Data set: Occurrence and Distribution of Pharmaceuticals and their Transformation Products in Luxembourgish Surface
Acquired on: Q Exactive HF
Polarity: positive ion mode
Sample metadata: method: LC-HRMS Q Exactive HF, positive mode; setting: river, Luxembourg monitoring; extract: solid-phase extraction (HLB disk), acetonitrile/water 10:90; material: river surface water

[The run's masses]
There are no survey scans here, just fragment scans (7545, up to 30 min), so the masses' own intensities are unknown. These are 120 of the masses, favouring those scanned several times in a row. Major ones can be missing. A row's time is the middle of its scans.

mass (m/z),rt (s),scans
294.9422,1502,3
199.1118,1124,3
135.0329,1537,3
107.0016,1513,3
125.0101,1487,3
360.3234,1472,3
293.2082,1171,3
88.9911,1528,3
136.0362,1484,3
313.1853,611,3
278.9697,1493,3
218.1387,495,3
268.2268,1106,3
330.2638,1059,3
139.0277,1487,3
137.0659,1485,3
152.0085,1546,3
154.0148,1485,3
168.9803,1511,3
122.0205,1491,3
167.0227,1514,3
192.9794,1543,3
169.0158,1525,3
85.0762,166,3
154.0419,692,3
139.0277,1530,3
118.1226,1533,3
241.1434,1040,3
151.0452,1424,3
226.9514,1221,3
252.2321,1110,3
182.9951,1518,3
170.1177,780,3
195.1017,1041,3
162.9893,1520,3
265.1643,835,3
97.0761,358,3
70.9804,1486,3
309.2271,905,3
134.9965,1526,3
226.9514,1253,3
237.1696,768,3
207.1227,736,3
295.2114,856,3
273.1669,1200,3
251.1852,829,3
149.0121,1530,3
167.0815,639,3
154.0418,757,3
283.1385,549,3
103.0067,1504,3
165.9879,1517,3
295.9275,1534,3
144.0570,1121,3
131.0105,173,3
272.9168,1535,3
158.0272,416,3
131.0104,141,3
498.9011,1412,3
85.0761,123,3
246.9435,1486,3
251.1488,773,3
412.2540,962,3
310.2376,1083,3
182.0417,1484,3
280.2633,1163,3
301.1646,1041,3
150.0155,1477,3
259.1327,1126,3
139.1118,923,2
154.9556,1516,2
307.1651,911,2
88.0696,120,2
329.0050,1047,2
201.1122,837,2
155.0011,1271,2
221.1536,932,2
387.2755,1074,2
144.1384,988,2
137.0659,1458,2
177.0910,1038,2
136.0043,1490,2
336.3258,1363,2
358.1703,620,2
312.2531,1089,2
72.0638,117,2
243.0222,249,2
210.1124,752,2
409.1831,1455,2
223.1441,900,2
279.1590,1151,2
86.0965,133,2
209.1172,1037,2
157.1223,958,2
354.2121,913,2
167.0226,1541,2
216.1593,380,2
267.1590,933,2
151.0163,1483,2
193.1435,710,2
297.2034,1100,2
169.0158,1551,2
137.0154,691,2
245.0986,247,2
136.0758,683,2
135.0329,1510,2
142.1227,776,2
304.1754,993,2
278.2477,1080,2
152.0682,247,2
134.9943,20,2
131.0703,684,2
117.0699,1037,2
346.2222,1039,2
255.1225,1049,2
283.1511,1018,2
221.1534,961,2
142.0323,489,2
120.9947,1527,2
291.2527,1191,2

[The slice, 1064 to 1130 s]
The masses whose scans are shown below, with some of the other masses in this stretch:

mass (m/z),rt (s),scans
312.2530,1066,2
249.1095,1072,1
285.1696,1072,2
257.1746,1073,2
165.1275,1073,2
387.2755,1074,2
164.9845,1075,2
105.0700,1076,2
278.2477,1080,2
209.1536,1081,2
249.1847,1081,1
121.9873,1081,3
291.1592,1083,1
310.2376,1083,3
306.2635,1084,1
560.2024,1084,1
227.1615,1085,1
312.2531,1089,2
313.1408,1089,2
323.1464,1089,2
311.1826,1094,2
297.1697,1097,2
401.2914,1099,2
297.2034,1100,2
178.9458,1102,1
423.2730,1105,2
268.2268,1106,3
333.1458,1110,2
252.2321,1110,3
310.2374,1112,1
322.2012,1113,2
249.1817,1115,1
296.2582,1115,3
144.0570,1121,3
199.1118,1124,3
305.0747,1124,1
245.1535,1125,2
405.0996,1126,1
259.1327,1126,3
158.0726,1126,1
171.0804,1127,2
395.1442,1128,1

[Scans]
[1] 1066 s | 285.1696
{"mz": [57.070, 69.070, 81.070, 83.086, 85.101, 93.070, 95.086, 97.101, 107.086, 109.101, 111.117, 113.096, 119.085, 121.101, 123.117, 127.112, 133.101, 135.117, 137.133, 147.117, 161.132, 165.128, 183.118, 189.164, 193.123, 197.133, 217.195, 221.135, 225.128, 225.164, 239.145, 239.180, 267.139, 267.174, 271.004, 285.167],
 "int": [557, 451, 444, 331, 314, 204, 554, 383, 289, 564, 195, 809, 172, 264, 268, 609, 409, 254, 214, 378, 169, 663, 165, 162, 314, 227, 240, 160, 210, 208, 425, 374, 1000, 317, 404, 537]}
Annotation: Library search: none. Formula: undetermined. Mass differences fit C6H10O5 to 123.117. Low-mass fragments fit 161.132 C12H17+, 147.117 C11H15+, 137.133 C10H17+, 135.117 C10H15+, 133.101 C10H13+, 123.117 C9H15+, 121.101 C9H13+, 119.085 C9H11+, 111.117 C8H15+, 109.101 C8H13+, 107.086 C8H11+, 97.101 C7H13+, 95.086 C7H11+, 93.070 C7H9+, 85.101 C6H13+, 83.086 C6H11+, 81.070 C6H9+, 69.070 C5H9+, 57.070 C4H9+.

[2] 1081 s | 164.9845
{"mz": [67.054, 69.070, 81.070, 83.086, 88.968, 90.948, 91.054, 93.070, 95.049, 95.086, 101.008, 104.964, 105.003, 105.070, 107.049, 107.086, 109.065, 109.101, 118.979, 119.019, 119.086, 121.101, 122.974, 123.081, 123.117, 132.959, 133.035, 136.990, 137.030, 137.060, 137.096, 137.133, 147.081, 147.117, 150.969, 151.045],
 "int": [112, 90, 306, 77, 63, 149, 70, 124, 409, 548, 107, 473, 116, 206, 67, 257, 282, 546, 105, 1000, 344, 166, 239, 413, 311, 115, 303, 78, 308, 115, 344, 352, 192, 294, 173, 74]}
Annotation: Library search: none. Formula: undetermined. Mass differences fit CH4O to 132.959, C2H2O to 122.974, CH2O2 to 118.979, C2H4O2 to 104.964.

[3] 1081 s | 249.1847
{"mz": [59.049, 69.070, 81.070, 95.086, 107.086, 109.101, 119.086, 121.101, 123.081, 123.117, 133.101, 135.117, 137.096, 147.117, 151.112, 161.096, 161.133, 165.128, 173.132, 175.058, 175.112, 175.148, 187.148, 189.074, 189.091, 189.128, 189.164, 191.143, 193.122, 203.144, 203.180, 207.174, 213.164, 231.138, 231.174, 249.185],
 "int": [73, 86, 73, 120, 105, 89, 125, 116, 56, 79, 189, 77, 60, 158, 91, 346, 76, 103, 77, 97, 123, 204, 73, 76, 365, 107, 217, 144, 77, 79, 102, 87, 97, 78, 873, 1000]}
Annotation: Likely formula C16H24O2 ([M+H]+, ion C16H25O2+).
Peaks: m/z 59.049 C3H7O+; m/z 69.070 C5H9+; m/z 81.070 C6H9+; m/z 95.086 C7H11+; m/z 107.086 C8H11+; m/z 109.101 C8H13+; m/z 119.086 C9H11+; m/z 121.101 C9H13+; m/z 123.081 C8H11O+; m/z 123.117 C9H15+; m/z 133.101 C10H13+; m/z 135.117 C10H15+; m/z 137.096 C9H13O+; m/z 147.117 C11H15+; m/z 151.112 C10H15O+ (loss of C6H10O); m/z 161.096 C11H13O+ (loss of C5H12O); m/z 161.133 C12H17+ (loss of C4H8O2); m/z 165.128 C11H17O+ (loss of C5H8O); m/z 173.132 C13H17+ (loss of C3H8O2); m/z 175.112 C12H15O+ (loss of C4H10O); m/z 175.148 C13H19+ (loss of C3H6O2); m/z 187.148 C14H19+ (loss of C2H6O2); m/z 189.128 C13H17O+ (loss of C3H8O); m/z 189.164 C14H21+ (loss of C2H4O2); m/z 191.143 C13H19O+ (loss of C3H6O); m/z 193.122 C12H17O2+ (loss of C4H8); m/z 203.144 C14H19O+ (loss of C2H6O); m/z 203.180 C15H23+ (loss of CH2O2); m/z 207.174 C14H23O+ (loss of C2H2O); m/z 213.164 C16H21+ (loss of 2 H2O); m/z 231.174 C16H23O+ (loss of H2O); m/z 249.185 C16H25O2+ precursor

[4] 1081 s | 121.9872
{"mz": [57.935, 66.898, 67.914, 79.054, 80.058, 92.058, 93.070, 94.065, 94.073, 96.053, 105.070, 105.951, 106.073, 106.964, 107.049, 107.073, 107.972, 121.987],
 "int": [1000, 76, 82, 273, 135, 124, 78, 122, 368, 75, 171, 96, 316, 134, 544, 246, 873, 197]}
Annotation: Reads as inorganic or metal-containing ion. This scan alone may not settle the call.

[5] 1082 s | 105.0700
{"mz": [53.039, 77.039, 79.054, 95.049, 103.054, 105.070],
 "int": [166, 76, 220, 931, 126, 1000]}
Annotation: Ion formula C8H9+; adduct and structure open.

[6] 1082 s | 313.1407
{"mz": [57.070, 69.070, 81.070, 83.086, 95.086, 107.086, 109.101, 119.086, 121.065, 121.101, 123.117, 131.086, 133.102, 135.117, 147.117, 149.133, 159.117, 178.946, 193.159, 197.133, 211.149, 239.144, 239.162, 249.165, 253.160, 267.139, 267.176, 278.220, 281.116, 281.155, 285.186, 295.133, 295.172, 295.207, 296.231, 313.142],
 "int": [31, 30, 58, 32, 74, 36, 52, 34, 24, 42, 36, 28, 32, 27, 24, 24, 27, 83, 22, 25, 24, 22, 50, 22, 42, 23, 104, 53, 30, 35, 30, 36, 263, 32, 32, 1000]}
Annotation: Ion formula C17H22NaO4+; adduct and structure open. Another ion of the same compound would help confirm this.

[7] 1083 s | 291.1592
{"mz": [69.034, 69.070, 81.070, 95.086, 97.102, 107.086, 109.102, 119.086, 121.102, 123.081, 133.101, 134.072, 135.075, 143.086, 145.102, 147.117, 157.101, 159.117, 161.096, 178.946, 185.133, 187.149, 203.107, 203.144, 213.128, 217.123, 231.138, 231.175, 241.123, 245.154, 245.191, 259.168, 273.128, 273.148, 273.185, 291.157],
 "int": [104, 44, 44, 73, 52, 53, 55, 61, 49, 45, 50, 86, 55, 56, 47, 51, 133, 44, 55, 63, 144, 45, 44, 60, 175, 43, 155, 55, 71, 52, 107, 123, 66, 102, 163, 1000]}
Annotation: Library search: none. Formula: undetermined. Mass differences fit H2O to 273.148, CH2O2 to 245.154, C2H4O2 to 231.138, C6H10O4 to 145.102. Low-mass fragments fit 159.117 C12H15+, 157.101 C12H13+, 147.117 C11H15+, 145.102 C11H13+, 143.086 C11H11+, 133.101 C10H13+, 121.102 C9H13+, 119.086 C9H11+, 109.102 C8H13+, 107.086 C8H11+, 97.102 C7H13+, 95.086 C7H11+, 81.070 C6H9+, 69.070 C5H9+, 69.034 C4H5O+.

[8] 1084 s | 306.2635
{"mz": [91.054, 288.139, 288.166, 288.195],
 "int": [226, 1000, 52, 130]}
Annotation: Tentative composition C16H36NO4+. This scan alone may not settle the call.

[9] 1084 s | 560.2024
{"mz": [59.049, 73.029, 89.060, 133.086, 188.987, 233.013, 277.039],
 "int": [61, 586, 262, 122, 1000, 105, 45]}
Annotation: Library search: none. Ranked ion formulas (unconfirmed): C21H40NO12P2+, score 0.24; C26H36NNaO9P+, score 0.10. Low-mass fragments fit 89.060 C4H9O2+, 73.029 C3H5O2+, 59.049 C3H7O+. Commonly read as 89.060 (polyethylene glycol unit), though other structures fit.

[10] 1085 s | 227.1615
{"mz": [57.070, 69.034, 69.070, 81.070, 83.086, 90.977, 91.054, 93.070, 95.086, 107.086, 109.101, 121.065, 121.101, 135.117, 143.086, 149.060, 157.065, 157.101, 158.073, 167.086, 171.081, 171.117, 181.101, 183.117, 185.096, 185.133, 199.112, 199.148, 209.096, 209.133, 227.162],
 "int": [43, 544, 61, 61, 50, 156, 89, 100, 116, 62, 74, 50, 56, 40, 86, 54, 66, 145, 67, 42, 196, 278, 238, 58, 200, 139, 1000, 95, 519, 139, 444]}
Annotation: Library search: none. Formula: undetermined.

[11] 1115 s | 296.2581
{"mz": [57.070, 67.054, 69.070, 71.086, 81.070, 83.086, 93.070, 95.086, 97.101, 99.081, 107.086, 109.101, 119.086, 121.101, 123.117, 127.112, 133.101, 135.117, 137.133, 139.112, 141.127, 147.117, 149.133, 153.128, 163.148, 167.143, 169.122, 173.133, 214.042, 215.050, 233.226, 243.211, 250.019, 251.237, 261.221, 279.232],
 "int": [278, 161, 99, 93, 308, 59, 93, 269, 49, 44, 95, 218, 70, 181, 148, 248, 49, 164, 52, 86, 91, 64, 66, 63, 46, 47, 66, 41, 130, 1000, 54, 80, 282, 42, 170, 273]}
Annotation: Ion formula C18H34NO2+; adduct and structure open.
Peaks: m/z 57.070 C4H9+; m/z 67.054 C5H7+; m/z 69.070 C5H9+; m/z 71.086 C5H11+; m/z 81.070 C6H9+; m/z 83.086 C6H11+; m/z 93.070 C7H9+; m/z 95.086 C7H11+; m/z 97.101 C7H13+; m/z 99.081 C6H11O+; m/z 107.086 C8H11+; m/z 109.101 C8H13+; m/z 119.086 C9H11+; m/z 121.101 C9H13+; m/z 123.117 C9H15+; m/z 127.112 C8H15O+; m/z 133.101 C10H13+; m/z 135.117 C10H15+; m/z 137.133 C10H17+; m/z 139.112 C9H15O+; m/z 141.127 C9H17O+; m/z 147.117 C11H15+; m/z 149.133 C11H17+; m/z 153.128 C10H17O+; m/z 163.148 C12H19+; m/z 167.143 C11H19O+; m/z 169.122 C10H17O2+; m/z 233.226 C17H29+ (loss of CH5NO2); m/z 243.211 C18H27+ (loss of 2 H2O + NH3); m/z 251.237 C17H31O+ (loss of CH3NO); m/z 261.221 C18H29O+ (loss of H2O + NH3); m/z 279.232 C18H31O2+ (loss of NH3)

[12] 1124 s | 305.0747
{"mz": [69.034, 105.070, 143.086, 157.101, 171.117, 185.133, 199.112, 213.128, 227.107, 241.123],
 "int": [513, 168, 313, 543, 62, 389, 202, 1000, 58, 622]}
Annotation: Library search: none. Ranked ion formulas (unconfirmed): C16H18O2PS+, score 0.21. Low-mass fragments fit 105.070 C8H9+.

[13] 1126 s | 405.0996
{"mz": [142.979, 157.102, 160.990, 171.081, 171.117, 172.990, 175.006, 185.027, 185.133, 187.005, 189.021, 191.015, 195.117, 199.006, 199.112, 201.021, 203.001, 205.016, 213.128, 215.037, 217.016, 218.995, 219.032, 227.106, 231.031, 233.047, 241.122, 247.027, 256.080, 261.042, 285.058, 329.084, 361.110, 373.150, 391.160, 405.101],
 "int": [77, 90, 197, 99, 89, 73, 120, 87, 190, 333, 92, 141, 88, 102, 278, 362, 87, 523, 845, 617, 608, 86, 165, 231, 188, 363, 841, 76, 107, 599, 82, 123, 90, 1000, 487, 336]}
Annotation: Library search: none. Formula: undetermined. Low-mass fragments fit 171.117 C13H15+, 157.102 C12H13+.

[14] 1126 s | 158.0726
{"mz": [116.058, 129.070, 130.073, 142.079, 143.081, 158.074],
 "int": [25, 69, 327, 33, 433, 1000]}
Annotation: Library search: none. Formula: undetermined. Low-mass fragments fit 129.070 C10H9+.

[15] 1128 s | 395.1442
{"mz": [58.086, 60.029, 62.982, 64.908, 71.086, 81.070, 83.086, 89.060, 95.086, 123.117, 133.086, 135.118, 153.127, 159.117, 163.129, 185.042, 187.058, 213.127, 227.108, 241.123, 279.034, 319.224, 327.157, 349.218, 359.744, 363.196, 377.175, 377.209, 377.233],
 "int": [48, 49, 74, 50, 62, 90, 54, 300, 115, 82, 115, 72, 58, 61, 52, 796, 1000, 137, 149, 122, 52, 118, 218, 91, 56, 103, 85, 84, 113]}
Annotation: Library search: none. Formula: undetermined. Low-mass fragments fit 159.117 C12H15+, 135.118 C10H15+, 133.086 C6H13O3+, 123.117 C9H15+, 95.086 C7H11+, 89.060 C4H9O2+, 83.086 C6H11+, 81.070 C6H9+, 71.086 C5H11+. Commonly read as 89.060 (polyethylene glycol unit), though other structures fit.

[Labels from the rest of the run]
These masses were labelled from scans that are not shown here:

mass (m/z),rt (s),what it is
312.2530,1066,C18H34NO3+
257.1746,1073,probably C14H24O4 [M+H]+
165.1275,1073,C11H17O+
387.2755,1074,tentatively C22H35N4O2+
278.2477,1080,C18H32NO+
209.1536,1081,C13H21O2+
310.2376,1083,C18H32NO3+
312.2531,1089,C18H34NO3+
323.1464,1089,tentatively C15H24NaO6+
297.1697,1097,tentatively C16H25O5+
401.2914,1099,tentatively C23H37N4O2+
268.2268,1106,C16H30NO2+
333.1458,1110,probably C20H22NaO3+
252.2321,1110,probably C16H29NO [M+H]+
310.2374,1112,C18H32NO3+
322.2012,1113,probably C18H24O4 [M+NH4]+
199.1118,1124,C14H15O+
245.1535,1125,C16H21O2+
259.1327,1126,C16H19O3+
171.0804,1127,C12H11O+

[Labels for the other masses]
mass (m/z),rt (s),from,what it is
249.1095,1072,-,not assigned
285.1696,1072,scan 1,not assigned
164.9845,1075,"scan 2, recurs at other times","not assigned (perhaps background, or a peak's tail)"
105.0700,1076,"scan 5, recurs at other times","probably C8H9+ (perhaps background, or a peak's tail)"
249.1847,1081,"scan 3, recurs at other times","probably C16H24O2 [M+H]+ (perhaps background, or a peak's tail)"
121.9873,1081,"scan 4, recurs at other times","probably an inorganic or metal-containing ion (perhaps background, or a peak's tail)"
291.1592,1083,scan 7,not assigned
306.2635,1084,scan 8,tentatively C16H36NO4+
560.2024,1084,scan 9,not assigned
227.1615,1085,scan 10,not assigned
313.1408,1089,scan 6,probably C17H22NaO4+
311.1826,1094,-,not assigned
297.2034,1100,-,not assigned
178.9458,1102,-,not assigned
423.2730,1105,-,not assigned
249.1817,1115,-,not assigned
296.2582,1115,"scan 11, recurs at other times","C18H34NO2+ (perhaps background, or a peak's tail)"
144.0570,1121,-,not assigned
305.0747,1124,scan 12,not assigned
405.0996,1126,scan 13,not assigned
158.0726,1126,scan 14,not assigned
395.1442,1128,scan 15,not assigned